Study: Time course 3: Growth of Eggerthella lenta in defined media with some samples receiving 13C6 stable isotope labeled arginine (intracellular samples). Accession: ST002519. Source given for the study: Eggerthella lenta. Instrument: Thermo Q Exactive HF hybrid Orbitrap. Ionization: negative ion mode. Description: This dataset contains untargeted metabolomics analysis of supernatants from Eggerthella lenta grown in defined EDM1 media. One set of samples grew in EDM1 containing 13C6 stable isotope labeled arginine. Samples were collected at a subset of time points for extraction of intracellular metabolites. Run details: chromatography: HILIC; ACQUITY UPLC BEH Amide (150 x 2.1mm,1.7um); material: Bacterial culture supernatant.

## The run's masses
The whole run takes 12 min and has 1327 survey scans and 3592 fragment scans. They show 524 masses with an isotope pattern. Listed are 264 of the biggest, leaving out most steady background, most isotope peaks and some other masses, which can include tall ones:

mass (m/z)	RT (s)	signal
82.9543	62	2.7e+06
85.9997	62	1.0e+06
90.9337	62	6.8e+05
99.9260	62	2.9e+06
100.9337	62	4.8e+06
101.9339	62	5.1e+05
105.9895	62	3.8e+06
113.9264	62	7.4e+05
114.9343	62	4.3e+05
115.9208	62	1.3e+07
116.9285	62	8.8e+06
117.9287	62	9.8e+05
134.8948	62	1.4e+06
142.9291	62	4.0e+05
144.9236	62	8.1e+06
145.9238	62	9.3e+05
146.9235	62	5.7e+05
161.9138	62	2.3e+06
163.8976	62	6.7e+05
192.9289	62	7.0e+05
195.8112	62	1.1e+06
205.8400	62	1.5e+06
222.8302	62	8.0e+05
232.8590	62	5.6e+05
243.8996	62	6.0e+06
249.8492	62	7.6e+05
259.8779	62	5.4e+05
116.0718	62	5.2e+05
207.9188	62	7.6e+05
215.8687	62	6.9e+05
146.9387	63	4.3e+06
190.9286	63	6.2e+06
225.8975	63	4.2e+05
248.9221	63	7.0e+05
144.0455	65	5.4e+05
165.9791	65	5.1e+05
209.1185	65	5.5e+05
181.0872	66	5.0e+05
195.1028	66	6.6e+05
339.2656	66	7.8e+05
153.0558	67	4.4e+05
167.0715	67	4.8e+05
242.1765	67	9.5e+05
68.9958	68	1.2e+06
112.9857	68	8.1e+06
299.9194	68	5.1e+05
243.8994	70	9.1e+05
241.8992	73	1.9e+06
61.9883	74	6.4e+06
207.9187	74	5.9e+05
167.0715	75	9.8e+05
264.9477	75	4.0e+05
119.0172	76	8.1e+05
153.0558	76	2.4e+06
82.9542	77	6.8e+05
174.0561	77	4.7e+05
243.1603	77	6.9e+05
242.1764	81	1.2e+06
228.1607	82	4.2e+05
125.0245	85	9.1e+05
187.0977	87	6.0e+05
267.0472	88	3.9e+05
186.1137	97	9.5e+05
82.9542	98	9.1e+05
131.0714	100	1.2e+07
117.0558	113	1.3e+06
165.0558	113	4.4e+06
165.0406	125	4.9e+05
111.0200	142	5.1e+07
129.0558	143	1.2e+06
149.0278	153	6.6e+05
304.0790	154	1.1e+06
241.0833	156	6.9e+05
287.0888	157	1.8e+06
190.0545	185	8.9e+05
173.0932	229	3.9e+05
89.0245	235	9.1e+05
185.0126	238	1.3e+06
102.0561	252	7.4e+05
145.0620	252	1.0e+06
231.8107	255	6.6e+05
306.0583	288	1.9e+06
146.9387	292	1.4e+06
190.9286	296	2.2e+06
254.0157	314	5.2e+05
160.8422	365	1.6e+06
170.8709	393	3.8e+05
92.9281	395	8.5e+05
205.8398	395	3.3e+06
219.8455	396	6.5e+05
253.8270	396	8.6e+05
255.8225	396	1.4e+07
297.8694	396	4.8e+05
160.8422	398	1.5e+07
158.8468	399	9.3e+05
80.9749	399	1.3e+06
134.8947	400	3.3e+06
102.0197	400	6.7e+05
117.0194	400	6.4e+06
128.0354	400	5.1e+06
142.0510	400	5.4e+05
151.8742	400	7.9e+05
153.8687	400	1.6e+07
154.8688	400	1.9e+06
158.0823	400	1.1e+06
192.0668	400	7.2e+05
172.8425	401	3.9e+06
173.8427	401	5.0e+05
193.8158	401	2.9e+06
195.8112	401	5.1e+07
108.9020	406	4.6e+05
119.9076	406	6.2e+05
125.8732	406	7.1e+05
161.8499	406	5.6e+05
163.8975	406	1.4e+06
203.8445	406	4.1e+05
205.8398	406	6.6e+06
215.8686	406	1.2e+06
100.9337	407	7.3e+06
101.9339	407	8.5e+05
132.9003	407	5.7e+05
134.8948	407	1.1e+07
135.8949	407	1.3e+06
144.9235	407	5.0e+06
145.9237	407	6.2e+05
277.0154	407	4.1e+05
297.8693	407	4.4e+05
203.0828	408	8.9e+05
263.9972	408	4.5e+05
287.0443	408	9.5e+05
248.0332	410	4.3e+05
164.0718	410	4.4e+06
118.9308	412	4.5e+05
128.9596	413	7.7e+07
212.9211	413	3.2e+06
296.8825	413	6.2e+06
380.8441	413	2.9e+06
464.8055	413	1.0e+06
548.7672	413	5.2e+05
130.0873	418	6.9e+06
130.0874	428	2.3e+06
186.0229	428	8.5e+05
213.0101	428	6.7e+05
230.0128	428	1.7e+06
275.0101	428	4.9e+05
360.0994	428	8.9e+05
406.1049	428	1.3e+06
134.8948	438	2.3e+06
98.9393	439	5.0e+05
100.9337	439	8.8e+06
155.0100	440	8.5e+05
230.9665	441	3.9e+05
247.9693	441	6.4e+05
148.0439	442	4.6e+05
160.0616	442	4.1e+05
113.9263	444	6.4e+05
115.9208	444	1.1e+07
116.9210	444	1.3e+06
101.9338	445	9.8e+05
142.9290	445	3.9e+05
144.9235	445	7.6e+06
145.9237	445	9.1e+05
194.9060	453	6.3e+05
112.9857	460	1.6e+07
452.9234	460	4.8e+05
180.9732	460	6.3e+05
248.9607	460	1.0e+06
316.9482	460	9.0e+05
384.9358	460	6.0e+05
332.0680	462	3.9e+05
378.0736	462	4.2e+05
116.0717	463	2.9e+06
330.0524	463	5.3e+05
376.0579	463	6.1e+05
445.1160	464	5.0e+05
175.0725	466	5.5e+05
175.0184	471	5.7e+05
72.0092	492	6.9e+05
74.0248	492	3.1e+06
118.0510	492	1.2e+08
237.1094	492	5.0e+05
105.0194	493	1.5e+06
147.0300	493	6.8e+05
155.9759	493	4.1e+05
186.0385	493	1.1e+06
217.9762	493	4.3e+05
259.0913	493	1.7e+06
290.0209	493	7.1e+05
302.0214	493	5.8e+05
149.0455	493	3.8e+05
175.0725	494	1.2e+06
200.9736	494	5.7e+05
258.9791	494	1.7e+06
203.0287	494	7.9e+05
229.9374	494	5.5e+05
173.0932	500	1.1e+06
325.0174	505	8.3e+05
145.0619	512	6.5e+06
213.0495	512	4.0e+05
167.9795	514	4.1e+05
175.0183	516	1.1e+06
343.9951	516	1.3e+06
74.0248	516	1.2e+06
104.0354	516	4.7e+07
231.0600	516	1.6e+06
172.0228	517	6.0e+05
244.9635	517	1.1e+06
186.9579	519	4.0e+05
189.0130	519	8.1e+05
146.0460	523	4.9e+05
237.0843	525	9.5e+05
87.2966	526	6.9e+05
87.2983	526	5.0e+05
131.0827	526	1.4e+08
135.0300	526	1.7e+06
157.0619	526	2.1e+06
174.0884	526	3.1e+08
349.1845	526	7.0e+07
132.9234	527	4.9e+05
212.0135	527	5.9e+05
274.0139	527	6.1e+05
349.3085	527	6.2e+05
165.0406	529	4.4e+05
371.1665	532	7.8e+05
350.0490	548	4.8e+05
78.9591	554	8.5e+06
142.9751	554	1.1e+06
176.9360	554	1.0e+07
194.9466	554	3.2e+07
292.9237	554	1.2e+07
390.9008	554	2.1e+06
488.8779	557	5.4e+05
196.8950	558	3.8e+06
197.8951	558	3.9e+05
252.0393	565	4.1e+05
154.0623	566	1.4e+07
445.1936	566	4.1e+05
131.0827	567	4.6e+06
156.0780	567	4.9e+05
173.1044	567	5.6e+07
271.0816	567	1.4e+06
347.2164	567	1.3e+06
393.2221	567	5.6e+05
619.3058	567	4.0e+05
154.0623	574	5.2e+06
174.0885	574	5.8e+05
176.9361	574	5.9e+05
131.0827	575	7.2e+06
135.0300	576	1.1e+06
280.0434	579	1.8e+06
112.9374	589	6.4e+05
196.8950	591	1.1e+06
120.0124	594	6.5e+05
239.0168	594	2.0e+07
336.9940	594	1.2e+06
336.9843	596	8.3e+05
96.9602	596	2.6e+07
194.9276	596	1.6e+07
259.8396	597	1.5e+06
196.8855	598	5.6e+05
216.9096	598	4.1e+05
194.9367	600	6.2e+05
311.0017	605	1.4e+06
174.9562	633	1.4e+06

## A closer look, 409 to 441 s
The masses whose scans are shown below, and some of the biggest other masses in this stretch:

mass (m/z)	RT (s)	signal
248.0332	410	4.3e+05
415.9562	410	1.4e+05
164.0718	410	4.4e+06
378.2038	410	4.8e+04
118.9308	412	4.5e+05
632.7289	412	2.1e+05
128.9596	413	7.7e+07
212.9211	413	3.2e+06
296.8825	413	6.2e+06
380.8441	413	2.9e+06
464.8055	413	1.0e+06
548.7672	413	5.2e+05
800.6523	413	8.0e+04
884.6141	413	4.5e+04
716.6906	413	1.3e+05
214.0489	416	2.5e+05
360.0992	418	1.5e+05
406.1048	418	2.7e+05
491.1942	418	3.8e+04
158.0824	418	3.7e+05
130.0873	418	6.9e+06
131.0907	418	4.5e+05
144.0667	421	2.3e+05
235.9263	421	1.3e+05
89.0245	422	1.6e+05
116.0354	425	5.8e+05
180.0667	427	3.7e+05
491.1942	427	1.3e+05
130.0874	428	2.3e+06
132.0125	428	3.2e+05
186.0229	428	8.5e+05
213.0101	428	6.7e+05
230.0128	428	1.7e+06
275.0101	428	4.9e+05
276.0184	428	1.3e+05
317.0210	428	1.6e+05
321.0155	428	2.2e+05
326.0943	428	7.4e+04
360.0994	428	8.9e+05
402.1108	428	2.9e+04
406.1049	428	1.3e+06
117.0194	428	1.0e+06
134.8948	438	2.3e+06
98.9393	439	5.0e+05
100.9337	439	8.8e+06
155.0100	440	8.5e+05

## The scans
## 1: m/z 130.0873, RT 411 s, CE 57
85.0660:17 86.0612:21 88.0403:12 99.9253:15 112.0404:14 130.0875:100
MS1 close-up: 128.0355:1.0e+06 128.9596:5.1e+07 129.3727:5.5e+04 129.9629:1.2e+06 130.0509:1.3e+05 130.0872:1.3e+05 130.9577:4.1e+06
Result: Composition C6H12NO2-; not identified further.
Annotated peaks: 85.0660 C5H9O- loss of CH3NO; 86.0612 C4H8NO- loss of C2H4O; 88.0403 C3H6NO2- loss of C3H6; 130.0875 precursor

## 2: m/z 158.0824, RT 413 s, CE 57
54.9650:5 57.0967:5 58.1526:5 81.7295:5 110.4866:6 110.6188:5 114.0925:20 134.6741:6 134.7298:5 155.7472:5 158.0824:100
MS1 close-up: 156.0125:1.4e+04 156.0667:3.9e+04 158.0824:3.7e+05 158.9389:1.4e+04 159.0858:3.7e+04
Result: Composition C7H12NO3-; not identified further. A better scan would help confirm this.

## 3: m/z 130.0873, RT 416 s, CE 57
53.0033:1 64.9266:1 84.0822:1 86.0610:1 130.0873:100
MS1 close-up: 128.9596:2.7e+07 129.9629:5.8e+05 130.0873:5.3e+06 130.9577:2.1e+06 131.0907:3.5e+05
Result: Composition C6H12NO2-; not identified further.
Annotated peaks: 53.0033 C3HO-; 84.0822 C5H10N- loss of CH2O2; 86.0610 C4H8NO- loss of C2H4O; 130.0873 precursor

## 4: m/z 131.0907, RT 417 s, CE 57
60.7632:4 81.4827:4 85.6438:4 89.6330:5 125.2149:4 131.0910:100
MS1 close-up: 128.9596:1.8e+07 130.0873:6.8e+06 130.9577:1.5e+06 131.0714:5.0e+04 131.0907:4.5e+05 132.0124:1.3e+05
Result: Composition C6H12NO2-; not identified further. The selected precursor is its M+1 isotope peak. The spectrum may be mixed.

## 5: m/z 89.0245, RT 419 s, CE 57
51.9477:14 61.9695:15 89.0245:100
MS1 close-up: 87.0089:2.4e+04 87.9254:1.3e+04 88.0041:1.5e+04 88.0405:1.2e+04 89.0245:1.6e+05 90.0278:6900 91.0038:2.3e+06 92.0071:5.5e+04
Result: Ion formula probably C3H5O3-. A better scan would help confirm this.

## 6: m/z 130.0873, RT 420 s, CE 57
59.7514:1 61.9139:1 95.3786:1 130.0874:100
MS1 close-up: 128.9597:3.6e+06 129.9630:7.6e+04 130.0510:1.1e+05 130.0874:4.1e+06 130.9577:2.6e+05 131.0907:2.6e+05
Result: Ion formula probably C6H12NO2-. A better scan would help confirm this.

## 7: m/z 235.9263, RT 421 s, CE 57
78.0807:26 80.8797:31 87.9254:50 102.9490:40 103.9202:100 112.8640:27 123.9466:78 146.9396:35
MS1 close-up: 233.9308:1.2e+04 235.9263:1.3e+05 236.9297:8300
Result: Reads as inorganic or metal-containing ion.

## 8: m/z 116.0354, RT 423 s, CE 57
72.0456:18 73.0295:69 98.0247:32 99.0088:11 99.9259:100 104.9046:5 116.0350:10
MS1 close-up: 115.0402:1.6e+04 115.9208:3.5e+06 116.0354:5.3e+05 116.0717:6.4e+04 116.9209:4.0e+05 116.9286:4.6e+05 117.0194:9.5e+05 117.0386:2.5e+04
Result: Composition C4H6NO3-; not identified further. The spectrum may be mixed.
Annotated peaks: 72.0456 C3H6NO- loss of CO2; 73.0295 C3H5O2- loss of HNCO; 98.0247 C4H4NO2- loss of H2O; 99.0088 C4H3O3- loss of NH3; 116.0350 precursor

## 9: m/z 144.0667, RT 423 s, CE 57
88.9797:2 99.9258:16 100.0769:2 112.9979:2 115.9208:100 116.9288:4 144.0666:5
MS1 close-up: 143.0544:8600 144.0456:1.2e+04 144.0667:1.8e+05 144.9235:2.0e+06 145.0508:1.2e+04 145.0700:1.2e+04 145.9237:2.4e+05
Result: Ion formula probably C6H10NO3-. A better scan would help confirm this. Some main peaks are unassigned, so the spectrum may be mixed.

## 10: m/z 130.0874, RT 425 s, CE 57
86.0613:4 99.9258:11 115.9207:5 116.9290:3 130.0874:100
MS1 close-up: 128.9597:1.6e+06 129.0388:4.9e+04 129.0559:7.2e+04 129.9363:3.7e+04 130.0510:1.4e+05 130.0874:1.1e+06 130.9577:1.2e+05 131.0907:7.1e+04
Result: Composition C6H12NO2-; not identified further. A better scan would help confirm this.

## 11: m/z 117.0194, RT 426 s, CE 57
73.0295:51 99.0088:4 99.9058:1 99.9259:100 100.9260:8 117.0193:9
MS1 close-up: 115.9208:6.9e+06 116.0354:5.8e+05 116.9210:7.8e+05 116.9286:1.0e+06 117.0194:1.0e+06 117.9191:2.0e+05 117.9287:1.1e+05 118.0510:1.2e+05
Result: Likely Succinic acid, O=C(O)CCC(=O)O (C4H6O4, [M-H]-). The spectrum may be mixed.

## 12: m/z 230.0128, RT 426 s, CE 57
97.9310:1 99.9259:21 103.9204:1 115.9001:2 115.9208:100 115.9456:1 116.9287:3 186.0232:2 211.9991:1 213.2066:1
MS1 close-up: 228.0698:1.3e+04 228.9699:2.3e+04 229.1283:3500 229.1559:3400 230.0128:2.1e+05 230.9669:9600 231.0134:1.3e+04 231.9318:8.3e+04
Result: Reads as inorganic or metal-containing ion.

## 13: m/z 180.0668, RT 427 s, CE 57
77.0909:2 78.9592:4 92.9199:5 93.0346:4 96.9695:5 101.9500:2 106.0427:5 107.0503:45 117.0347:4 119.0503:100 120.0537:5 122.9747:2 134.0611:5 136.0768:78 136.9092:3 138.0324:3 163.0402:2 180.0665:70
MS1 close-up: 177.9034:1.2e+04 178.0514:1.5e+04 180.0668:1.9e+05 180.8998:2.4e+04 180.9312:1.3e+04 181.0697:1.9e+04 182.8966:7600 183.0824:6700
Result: Ion formula probably C9H10NO3-. This spectrum alone may not be enough to confirm it.
Annotated peaks: 93.0346 C6H5O- loss of C3H5NO2; 107.0503 C7H7O- loss of C2H3NO2; 119.0503 C8H7O- loss of CH3NO2; 134.0611 C8H8NO- loss of CH2O2; 136.0768 C8H10NO- loss of CO2; 180.0665 precursor

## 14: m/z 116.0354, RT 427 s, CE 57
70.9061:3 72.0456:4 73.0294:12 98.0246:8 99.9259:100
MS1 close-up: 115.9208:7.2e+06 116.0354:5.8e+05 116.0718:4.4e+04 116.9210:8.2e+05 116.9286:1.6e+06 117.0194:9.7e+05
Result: Composition C4H6NO3-; not identified further. Some main peaks are unassigned, so the spectrum may be mixed. The spectrum may be mixed.

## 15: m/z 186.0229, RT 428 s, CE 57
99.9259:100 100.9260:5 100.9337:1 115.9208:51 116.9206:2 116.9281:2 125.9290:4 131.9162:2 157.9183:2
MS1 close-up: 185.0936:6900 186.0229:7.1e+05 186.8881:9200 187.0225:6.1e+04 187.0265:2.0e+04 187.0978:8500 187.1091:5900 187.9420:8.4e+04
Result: Reads as inorganic or metal-containing ion.

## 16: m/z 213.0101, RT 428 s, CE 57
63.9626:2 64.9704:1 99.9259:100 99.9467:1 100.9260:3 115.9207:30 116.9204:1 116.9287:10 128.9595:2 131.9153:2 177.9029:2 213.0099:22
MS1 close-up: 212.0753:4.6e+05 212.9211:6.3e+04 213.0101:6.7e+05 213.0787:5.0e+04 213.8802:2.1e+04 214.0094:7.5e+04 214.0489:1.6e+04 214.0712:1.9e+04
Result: Reads as inorganic or metal-containing ion.

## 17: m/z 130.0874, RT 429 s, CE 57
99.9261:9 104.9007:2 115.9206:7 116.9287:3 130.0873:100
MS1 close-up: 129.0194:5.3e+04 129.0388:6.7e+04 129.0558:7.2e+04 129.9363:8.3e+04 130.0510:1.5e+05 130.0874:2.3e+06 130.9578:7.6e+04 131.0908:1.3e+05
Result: Ion formula probably C6H12NO2-. A better scan would help confirm this.

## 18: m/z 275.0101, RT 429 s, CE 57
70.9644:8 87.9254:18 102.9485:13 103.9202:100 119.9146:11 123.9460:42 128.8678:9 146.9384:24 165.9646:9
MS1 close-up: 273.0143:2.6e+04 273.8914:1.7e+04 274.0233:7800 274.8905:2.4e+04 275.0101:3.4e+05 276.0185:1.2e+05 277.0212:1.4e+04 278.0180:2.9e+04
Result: Reads as inorganic or metal-containing ion.

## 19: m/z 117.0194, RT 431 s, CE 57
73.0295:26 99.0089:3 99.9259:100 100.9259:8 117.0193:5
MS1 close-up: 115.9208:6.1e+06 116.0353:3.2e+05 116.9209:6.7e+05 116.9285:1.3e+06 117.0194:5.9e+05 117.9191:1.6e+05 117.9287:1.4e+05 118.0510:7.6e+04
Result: Likely Succinic acid, O=C(O)CCC(=O)O (C4H6O4, [M-H]-). The spectrum may be mixed.

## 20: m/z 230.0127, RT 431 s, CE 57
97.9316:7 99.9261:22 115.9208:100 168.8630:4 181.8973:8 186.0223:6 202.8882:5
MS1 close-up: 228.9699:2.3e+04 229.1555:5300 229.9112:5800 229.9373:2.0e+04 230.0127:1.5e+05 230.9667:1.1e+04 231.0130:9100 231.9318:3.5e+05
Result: Reads as inorganic or metal-containing ion.

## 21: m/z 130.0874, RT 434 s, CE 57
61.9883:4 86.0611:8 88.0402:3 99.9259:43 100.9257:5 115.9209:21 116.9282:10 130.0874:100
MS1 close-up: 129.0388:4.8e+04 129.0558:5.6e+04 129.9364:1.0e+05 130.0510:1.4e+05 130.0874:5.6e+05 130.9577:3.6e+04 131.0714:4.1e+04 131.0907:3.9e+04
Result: Ion formula probably C6H12NO2-.

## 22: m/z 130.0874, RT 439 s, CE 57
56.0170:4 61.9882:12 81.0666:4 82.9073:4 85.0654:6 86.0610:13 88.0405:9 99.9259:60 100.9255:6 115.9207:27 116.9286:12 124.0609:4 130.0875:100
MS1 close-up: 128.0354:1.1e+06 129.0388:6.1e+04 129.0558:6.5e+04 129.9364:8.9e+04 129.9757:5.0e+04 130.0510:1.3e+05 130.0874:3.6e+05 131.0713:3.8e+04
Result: Ion formula probably C6H12NO2-.

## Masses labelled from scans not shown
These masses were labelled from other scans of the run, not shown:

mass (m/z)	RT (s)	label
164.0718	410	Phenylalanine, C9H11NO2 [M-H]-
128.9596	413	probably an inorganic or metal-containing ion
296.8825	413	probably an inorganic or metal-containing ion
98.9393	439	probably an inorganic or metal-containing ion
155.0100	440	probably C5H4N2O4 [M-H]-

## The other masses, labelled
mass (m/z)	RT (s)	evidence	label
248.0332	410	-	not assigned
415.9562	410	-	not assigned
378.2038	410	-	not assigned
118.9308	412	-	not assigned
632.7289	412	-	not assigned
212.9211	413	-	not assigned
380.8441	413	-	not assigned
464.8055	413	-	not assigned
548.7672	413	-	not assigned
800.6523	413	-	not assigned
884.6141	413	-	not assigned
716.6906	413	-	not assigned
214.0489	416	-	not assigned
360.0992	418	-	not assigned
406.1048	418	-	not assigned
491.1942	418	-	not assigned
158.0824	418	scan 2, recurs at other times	probably C7H12NO3- (perhaps background, or a peak's tail)
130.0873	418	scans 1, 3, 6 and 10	C6H12NO2-
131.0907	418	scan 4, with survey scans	probably an isotope peak of 130.0873
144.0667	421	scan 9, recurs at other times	tentatively C6H10NO3- (the spectrum may be mixed) (perhaps background, or a peak's tail)
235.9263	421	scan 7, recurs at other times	probably an inorganic or metal-containing ion (perhaps background, or a peak's tail)
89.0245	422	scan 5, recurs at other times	tentatively C3H5O3- (perhaps background, or a peak's tail)
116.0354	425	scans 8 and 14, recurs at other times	C4H6NO3- (the spectrum may be mixed) (perhaps background, or a peak's tail)
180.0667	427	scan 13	tentatively C9H10NO3-
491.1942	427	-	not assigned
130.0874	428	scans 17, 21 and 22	tentatively C6H12NO2-
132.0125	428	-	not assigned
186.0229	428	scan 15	probably an inorganic or metal-containing ion
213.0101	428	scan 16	probably an inorganic or metal-containing ion
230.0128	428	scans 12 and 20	probably an inorganic or metal-containing ion
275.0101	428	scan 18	probably an inorganic or metal-containing ion
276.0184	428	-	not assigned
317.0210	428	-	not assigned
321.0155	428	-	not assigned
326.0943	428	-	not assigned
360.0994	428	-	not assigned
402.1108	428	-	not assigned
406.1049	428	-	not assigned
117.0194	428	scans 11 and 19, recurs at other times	likely Succinic acid, C4H6O4 [M-H]- (the spectrum may be mixed) (perhaps background, or a peak's tail)
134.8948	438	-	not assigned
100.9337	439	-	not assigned